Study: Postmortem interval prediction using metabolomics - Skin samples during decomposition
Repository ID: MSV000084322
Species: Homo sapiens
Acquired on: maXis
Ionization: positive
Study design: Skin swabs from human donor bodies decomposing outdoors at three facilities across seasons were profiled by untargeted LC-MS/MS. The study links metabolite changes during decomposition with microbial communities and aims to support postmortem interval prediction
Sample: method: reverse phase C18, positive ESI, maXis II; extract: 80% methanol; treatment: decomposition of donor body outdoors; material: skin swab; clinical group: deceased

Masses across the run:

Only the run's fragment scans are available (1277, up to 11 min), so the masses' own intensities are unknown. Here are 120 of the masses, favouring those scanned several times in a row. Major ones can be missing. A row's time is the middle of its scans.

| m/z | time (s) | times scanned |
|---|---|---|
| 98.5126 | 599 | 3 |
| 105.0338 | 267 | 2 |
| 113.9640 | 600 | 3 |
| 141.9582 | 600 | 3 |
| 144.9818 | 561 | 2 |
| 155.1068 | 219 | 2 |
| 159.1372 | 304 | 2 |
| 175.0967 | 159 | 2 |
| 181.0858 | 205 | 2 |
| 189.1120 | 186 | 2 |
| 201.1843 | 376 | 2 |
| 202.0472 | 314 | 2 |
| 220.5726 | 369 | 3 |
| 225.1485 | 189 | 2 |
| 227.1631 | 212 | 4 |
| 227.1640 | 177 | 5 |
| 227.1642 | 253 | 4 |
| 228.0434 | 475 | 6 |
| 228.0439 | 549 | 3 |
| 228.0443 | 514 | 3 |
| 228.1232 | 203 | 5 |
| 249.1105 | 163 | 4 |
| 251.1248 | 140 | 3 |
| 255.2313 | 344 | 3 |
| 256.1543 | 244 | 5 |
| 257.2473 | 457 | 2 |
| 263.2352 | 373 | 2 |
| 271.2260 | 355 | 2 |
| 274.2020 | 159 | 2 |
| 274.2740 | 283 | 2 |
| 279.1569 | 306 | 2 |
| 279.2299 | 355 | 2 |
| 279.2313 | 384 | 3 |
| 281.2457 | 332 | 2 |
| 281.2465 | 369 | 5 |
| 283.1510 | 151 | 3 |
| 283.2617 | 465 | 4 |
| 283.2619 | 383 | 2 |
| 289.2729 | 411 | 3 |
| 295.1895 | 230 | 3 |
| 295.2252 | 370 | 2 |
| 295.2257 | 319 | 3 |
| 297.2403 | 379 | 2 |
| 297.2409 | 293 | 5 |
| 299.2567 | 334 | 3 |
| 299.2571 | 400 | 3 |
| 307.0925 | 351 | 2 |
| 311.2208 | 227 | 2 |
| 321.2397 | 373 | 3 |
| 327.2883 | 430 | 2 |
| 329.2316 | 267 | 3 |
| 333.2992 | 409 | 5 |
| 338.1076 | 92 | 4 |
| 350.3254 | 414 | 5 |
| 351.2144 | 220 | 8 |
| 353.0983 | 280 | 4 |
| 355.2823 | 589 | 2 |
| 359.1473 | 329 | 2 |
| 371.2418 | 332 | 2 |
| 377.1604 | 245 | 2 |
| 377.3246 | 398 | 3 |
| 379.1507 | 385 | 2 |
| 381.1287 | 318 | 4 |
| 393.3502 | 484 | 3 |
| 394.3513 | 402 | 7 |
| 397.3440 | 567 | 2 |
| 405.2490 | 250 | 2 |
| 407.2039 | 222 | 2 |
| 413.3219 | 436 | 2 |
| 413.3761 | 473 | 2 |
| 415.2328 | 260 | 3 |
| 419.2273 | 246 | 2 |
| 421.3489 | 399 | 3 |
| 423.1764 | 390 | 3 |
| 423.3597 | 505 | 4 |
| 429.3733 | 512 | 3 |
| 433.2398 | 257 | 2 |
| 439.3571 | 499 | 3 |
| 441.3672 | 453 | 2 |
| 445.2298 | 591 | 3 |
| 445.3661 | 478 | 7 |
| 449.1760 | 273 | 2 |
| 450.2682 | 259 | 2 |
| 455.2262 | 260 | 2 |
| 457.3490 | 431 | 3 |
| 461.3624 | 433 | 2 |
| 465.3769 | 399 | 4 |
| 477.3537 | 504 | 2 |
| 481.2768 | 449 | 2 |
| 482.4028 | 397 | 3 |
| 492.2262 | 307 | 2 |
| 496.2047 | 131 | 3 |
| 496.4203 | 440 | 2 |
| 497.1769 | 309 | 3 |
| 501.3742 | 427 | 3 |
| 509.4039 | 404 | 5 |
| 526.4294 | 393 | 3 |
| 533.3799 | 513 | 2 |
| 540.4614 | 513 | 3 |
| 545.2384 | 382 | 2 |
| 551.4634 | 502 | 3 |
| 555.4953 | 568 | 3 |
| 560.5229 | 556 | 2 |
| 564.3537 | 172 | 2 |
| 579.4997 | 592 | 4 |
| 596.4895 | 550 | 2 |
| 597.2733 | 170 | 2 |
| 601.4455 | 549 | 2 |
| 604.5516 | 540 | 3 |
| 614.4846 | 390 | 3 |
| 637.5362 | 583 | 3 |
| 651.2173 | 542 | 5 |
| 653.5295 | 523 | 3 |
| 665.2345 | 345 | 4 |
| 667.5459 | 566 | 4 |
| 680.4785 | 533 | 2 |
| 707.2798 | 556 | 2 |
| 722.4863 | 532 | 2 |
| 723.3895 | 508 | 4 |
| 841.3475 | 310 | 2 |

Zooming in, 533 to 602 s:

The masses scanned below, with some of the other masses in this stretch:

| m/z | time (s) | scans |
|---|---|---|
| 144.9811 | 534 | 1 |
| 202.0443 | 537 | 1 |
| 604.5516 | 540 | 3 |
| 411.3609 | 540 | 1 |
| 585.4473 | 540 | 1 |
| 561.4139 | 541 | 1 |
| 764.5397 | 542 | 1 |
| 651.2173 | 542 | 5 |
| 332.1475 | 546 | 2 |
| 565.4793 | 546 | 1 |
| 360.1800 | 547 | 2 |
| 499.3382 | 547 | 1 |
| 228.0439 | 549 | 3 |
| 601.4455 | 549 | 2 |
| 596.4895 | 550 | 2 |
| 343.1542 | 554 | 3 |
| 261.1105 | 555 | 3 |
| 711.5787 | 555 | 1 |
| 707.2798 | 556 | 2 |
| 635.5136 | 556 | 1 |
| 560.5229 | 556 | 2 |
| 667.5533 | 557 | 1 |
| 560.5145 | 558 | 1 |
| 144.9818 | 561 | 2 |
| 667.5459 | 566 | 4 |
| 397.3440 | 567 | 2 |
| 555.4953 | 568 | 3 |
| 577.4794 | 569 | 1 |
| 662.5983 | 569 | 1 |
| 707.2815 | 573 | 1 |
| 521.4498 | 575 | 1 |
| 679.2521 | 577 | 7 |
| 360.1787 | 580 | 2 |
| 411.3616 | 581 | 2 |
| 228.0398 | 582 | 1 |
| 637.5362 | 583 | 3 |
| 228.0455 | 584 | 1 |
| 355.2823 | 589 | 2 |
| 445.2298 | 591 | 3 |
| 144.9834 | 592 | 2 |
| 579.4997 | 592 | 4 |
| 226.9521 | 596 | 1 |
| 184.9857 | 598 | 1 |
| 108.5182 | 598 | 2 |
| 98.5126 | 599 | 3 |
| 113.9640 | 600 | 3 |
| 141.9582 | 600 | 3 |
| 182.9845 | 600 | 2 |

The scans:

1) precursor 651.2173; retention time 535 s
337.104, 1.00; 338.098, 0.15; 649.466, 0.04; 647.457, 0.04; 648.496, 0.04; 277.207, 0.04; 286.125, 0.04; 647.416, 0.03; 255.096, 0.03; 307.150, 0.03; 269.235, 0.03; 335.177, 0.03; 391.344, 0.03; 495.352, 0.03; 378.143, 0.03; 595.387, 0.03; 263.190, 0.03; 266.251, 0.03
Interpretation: The ion is C36H36NaO10+. A better scan would help confirm this. (p = 0.95)

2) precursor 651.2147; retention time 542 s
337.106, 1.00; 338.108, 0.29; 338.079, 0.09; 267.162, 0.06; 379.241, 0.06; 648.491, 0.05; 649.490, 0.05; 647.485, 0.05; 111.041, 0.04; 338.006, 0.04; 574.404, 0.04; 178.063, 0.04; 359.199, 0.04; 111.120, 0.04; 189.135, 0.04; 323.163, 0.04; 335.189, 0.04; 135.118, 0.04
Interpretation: The ion is C36H36NaO10+. A better scan would help confirm this. (p = 0.91).
Annotated peaks: 111.041 C4H8NaO2+; 267.162 C15H23O4+

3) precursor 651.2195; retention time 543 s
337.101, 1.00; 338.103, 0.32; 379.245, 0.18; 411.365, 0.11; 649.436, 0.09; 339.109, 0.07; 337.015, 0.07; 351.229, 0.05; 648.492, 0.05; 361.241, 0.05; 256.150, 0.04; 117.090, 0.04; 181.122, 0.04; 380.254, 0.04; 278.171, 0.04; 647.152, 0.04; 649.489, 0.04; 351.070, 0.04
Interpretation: The ion is C36H36NaO10+. A better scan would help confirm this. (p = 0.95).
Annotated peaks: 117.090 C6H13O2+; 379.245 C29H31+

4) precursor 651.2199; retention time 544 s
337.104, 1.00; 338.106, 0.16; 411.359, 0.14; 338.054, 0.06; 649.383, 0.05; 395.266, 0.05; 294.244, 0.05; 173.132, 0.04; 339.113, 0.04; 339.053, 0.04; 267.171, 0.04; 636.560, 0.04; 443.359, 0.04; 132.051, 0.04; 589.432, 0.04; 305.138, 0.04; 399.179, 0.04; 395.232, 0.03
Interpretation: The ion is C36H36NaO10+. A better scan would help confirm this. (p = 0.95).
Annotated peaks: 173.132 C13H17+; 339.053 C18H11O7+

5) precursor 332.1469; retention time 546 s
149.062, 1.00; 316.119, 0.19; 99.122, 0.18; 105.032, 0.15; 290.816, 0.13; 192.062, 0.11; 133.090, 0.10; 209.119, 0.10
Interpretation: The ion is C18H22NO5+. A better scan would help confirm this. Some main peaks are unassigned, so the spectrum may be mixed.

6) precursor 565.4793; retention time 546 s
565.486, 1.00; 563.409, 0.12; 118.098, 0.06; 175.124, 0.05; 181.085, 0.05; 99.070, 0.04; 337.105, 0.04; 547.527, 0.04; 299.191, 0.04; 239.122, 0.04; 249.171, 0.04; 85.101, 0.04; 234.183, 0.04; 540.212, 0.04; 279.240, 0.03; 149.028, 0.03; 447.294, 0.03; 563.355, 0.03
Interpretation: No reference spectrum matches. No confident formula. By mass alone: 118.098 C4H12N3O+, 85.101 C6H13+.

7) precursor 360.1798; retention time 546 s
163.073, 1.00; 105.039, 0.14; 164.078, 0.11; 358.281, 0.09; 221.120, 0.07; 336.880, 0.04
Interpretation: The ion is C20H26NO5+. A better scan would help confirm this. Some main peaks are unassigned, so the spectrum may be mixed.

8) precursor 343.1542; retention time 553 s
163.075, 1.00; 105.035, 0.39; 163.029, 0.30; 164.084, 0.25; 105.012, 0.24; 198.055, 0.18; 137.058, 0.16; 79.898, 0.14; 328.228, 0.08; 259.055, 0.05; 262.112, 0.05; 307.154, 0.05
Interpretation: [M+H]+ of C20H22O5, probably Di(propylene glycol) dibenzoate, CC(COCC(C)OC(=O)c1ccccc1)OC(=O)c1ccccc1. (p = 0.72). Likely class: Benzene and substituted derivatives.
Annotated peaks: 105.035 C7H5O+ benzoyl; 163.075 C10H11O2+ (piece *CC(C)OC(=O)c1ccccc1)
Structure candidates for C20H22O5 [M+H]+, most likely first: Di(propylene glycol) dibenzoate, CC(COCC(C)OC(=O)c1ccccc1)OC(=O)c1ccccc1, p=72%; 2-(2-benzoyloxypropoxy)propyl benzoate, CC(COC(=O)c1ccccc1)OCC(C)OC(=O)c1ccccc1, p=8%; 3-(3-benzoyloxypropoxy)propyl benzoate, O=C(OCCCOCCCOC(=O)c1ccccc1)c1ccccc1, p=8%; not listed, p=12%

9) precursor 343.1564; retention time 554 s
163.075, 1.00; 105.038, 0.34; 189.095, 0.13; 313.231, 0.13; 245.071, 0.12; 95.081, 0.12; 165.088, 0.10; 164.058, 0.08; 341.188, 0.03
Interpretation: [M+H]+ of C20H22O5; best candidate, uncertain: Di(propylene glycol) dibenzoate, CC(COCC(C)OC(=O)c1ccccc1)OC(=O)c1ccccc1. A better scan would help confirm this. (p = 0.52).
Annotated peaks: 163.075 C10H11O2+
Structure candidates for C20H22O5 [M+H]+, most likely first: Di(propylene glycol) dibenzoate, CC(COCC(C)OC(=O)c1ccccc1)OC(=O)c1ccccc1, p=52%; 2-(2-benzoyloxypropoxy)propyl benzoate, CC(COC(=O)c1ccccc1)OCC(C)OC(=O)c1ccccc1, p=9%; 3-(3-benzoyloxypropoxy)propyl benzoate, O=C(OCCCOCCCOC(=O)c1ccccc1)c1ccccc1, p=8%; 2-(1-benzoyloxypropan-2-yloxy)propyl benzoate, CC(COC(=O)c1ccccc1)OC(C)COC(=O)c1ccccc1, p=7%; not listed, p=24%

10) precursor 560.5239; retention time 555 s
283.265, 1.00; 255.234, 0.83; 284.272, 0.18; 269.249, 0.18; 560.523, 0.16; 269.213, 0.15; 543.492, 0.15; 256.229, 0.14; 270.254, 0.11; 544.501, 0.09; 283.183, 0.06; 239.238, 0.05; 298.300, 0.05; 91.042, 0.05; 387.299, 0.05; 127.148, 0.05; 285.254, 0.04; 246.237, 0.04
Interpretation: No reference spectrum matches. Candidate ion formulas, none certain: C33H70NO5+ 0.34.

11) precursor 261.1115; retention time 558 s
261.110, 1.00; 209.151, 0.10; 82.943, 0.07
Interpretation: Best ion formula, uncertain: C13H18NaO4+. Another ion of the same compound would help confirm this.

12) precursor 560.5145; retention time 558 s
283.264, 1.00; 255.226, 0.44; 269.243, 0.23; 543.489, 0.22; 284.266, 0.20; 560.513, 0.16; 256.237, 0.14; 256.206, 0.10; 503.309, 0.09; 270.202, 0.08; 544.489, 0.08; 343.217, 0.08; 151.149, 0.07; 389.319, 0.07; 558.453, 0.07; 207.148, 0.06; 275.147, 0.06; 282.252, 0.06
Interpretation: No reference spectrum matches. No confident formula. Losses from the precursor: NH3 to 543.489. By mass alone: 151.149 C11H19+.

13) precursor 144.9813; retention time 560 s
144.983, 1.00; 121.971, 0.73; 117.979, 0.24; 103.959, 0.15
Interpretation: Best ion formula, uncertain: C2H7ClO3P+.

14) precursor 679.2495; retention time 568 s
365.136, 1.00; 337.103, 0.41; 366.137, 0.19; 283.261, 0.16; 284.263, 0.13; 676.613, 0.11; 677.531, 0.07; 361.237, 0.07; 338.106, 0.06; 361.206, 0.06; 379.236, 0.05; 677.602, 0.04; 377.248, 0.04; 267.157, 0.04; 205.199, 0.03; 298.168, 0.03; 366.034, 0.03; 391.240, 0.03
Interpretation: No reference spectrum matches. Candidate ion formulas, none certain: C33H44O13P+ 0.08.

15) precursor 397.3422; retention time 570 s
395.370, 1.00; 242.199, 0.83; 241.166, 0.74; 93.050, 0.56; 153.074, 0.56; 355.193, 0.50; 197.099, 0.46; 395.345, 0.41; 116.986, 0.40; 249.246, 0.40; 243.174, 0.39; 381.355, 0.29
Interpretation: Best ion formula, uncertain: C28H45O+. A better scan would help confirm this. Some main peaks are unassigned, so the spectrum may be mixed.

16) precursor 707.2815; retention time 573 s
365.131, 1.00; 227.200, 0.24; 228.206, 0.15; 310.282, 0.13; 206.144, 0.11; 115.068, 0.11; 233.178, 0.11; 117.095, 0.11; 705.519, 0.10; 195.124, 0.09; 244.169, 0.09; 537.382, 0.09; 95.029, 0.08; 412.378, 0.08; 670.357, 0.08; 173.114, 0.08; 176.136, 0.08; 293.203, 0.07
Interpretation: [2M+Na]+ of C20H22O5; best candidate, uncertain: Di(propylene glycol) dibenzoate, CC(COCC(C)OC(=O)c1ccccc1)OC(=O)c1ccccc1. (p = 0.57). Likely class: Benzene and substituted derivatives. Another ion of the same compound would help confirm this.
Annotated peaks: 195.124 C8H19O5+; 227.200 C14H27O2+

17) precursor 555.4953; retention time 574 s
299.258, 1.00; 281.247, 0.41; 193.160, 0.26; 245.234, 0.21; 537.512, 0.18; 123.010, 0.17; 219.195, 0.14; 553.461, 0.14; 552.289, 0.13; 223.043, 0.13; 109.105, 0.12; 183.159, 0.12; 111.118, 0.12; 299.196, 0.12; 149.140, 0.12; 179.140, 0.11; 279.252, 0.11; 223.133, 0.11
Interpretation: Best ion formula, uncertain: C34H67O5+. (p = 0.83).
Annotated peaks: 111.118 C8H15+; 193.160 C13H21O+; 219.195 C12H27O3+; 223.133 C13H19O3+; 281.247 C18H33O2+; 299.258 C18H35O3+

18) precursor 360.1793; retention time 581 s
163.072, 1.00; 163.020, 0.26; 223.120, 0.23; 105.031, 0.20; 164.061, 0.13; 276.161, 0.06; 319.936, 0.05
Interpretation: The ion is C20H26NO5+. A better scan would help confirm this. Some main peaks are unassigned, so the spectrum may be mixed.

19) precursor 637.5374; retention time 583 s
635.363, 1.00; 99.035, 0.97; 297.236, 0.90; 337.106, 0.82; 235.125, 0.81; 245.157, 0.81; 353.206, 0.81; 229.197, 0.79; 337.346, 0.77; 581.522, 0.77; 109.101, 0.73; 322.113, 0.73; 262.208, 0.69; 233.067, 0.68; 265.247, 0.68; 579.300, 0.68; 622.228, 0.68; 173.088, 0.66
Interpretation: Best ion formula, uncertain: C39H73O6+. Another ion of the same compound would help confirm this. Some main peaks are unassigned, so the spectrum may be mixed.

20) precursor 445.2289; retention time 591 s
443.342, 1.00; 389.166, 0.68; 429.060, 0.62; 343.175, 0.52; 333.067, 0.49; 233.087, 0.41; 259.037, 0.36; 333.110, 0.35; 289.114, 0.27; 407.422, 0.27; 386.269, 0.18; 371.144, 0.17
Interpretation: Best ion formula, uncertain: C20H39NaO7P+. A better scan would help confirm this.

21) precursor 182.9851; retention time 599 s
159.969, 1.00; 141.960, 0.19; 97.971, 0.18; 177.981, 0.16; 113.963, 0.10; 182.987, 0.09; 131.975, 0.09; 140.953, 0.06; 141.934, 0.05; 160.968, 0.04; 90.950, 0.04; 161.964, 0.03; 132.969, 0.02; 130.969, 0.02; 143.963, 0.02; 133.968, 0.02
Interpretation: Reads as inorganic or metal-containing ion. (p = 0.80)

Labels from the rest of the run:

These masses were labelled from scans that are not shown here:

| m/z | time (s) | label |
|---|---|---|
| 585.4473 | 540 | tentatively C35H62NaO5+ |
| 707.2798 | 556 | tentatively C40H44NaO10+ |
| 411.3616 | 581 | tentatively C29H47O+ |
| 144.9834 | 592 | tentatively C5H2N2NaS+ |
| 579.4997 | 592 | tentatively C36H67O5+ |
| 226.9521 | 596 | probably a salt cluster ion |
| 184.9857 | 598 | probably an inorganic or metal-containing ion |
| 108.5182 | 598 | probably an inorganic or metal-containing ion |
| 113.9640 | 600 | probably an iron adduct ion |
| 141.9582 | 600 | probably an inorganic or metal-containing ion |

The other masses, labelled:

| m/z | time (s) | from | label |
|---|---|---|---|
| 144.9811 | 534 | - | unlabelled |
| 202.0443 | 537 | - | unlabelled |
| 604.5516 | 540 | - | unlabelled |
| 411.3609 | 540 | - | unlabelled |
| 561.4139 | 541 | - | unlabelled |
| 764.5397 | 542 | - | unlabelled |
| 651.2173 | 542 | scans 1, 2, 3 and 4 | probably C36H36NaO10+ |
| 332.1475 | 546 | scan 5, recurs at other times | probably C18H22NO5+ (the spectrum may be mixed) (perhaps background, or a peak's tail) |
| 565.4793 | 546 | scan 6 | unlabelled |
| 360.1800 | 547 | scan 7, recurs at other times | probably C20H26NO5+ (the spectrum may be mixed) (perhaps background, or a peak's tail) |
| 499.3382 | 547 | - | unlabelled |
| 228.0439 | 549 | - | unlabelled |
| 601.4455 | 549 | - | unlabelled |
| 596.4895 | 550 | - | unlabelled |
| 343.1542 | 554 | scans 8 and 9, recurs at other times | likely Di(propylene glycol) dibenzoate, C20H22O5 [M+H]+, usually a lab contaminant (perhaps background, or a peak's tail) |
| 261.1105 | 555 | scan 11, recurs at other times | tentatively C13H18NaO4+ (perhaps background, or a peak's tail) |
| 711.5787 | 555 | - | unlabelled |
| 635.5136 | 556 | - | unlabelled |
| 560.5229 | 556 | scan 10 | unlabelled |
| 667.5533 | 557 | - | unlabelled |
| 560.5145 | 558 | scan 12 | unlabelled |
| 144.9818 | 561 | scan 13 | tentatively C2H7ClO3P+ |
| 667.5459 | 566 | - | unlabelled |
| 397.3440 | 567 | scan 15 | tentatively C28H45O+ (the spectrum may be mixed) |
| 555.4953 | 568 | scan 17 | tentatively C34H67O5+ |
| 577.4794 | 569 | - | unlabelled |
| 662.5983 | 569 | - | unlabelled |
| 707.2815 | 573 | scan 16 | tentatively Di(propylene glycol) dibenzoate, C20H22O5 [2M+Na]+, usually a lab contaminant |
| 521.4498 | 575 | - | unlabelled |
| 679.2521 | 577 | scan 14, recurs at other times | unlabelled (perhaps background, or a peak's tail) |
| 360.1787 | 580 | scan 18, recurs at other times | probably C20H26NO5+ (the spectrum may be mixed) (perhaps background, or a peak's tail) |
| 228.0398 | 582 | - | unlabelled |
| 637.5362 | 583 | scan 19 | tentatively C39H73O6+ (the spectrum may be mixed) |
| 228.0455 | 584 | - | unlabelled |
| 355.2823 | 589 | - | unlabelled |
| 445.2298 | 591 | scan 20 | tentatively C20H39NaO7P+ |
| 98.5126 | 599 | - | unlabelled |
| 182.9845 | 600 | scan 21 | probably an inorganic or metal-containing ion |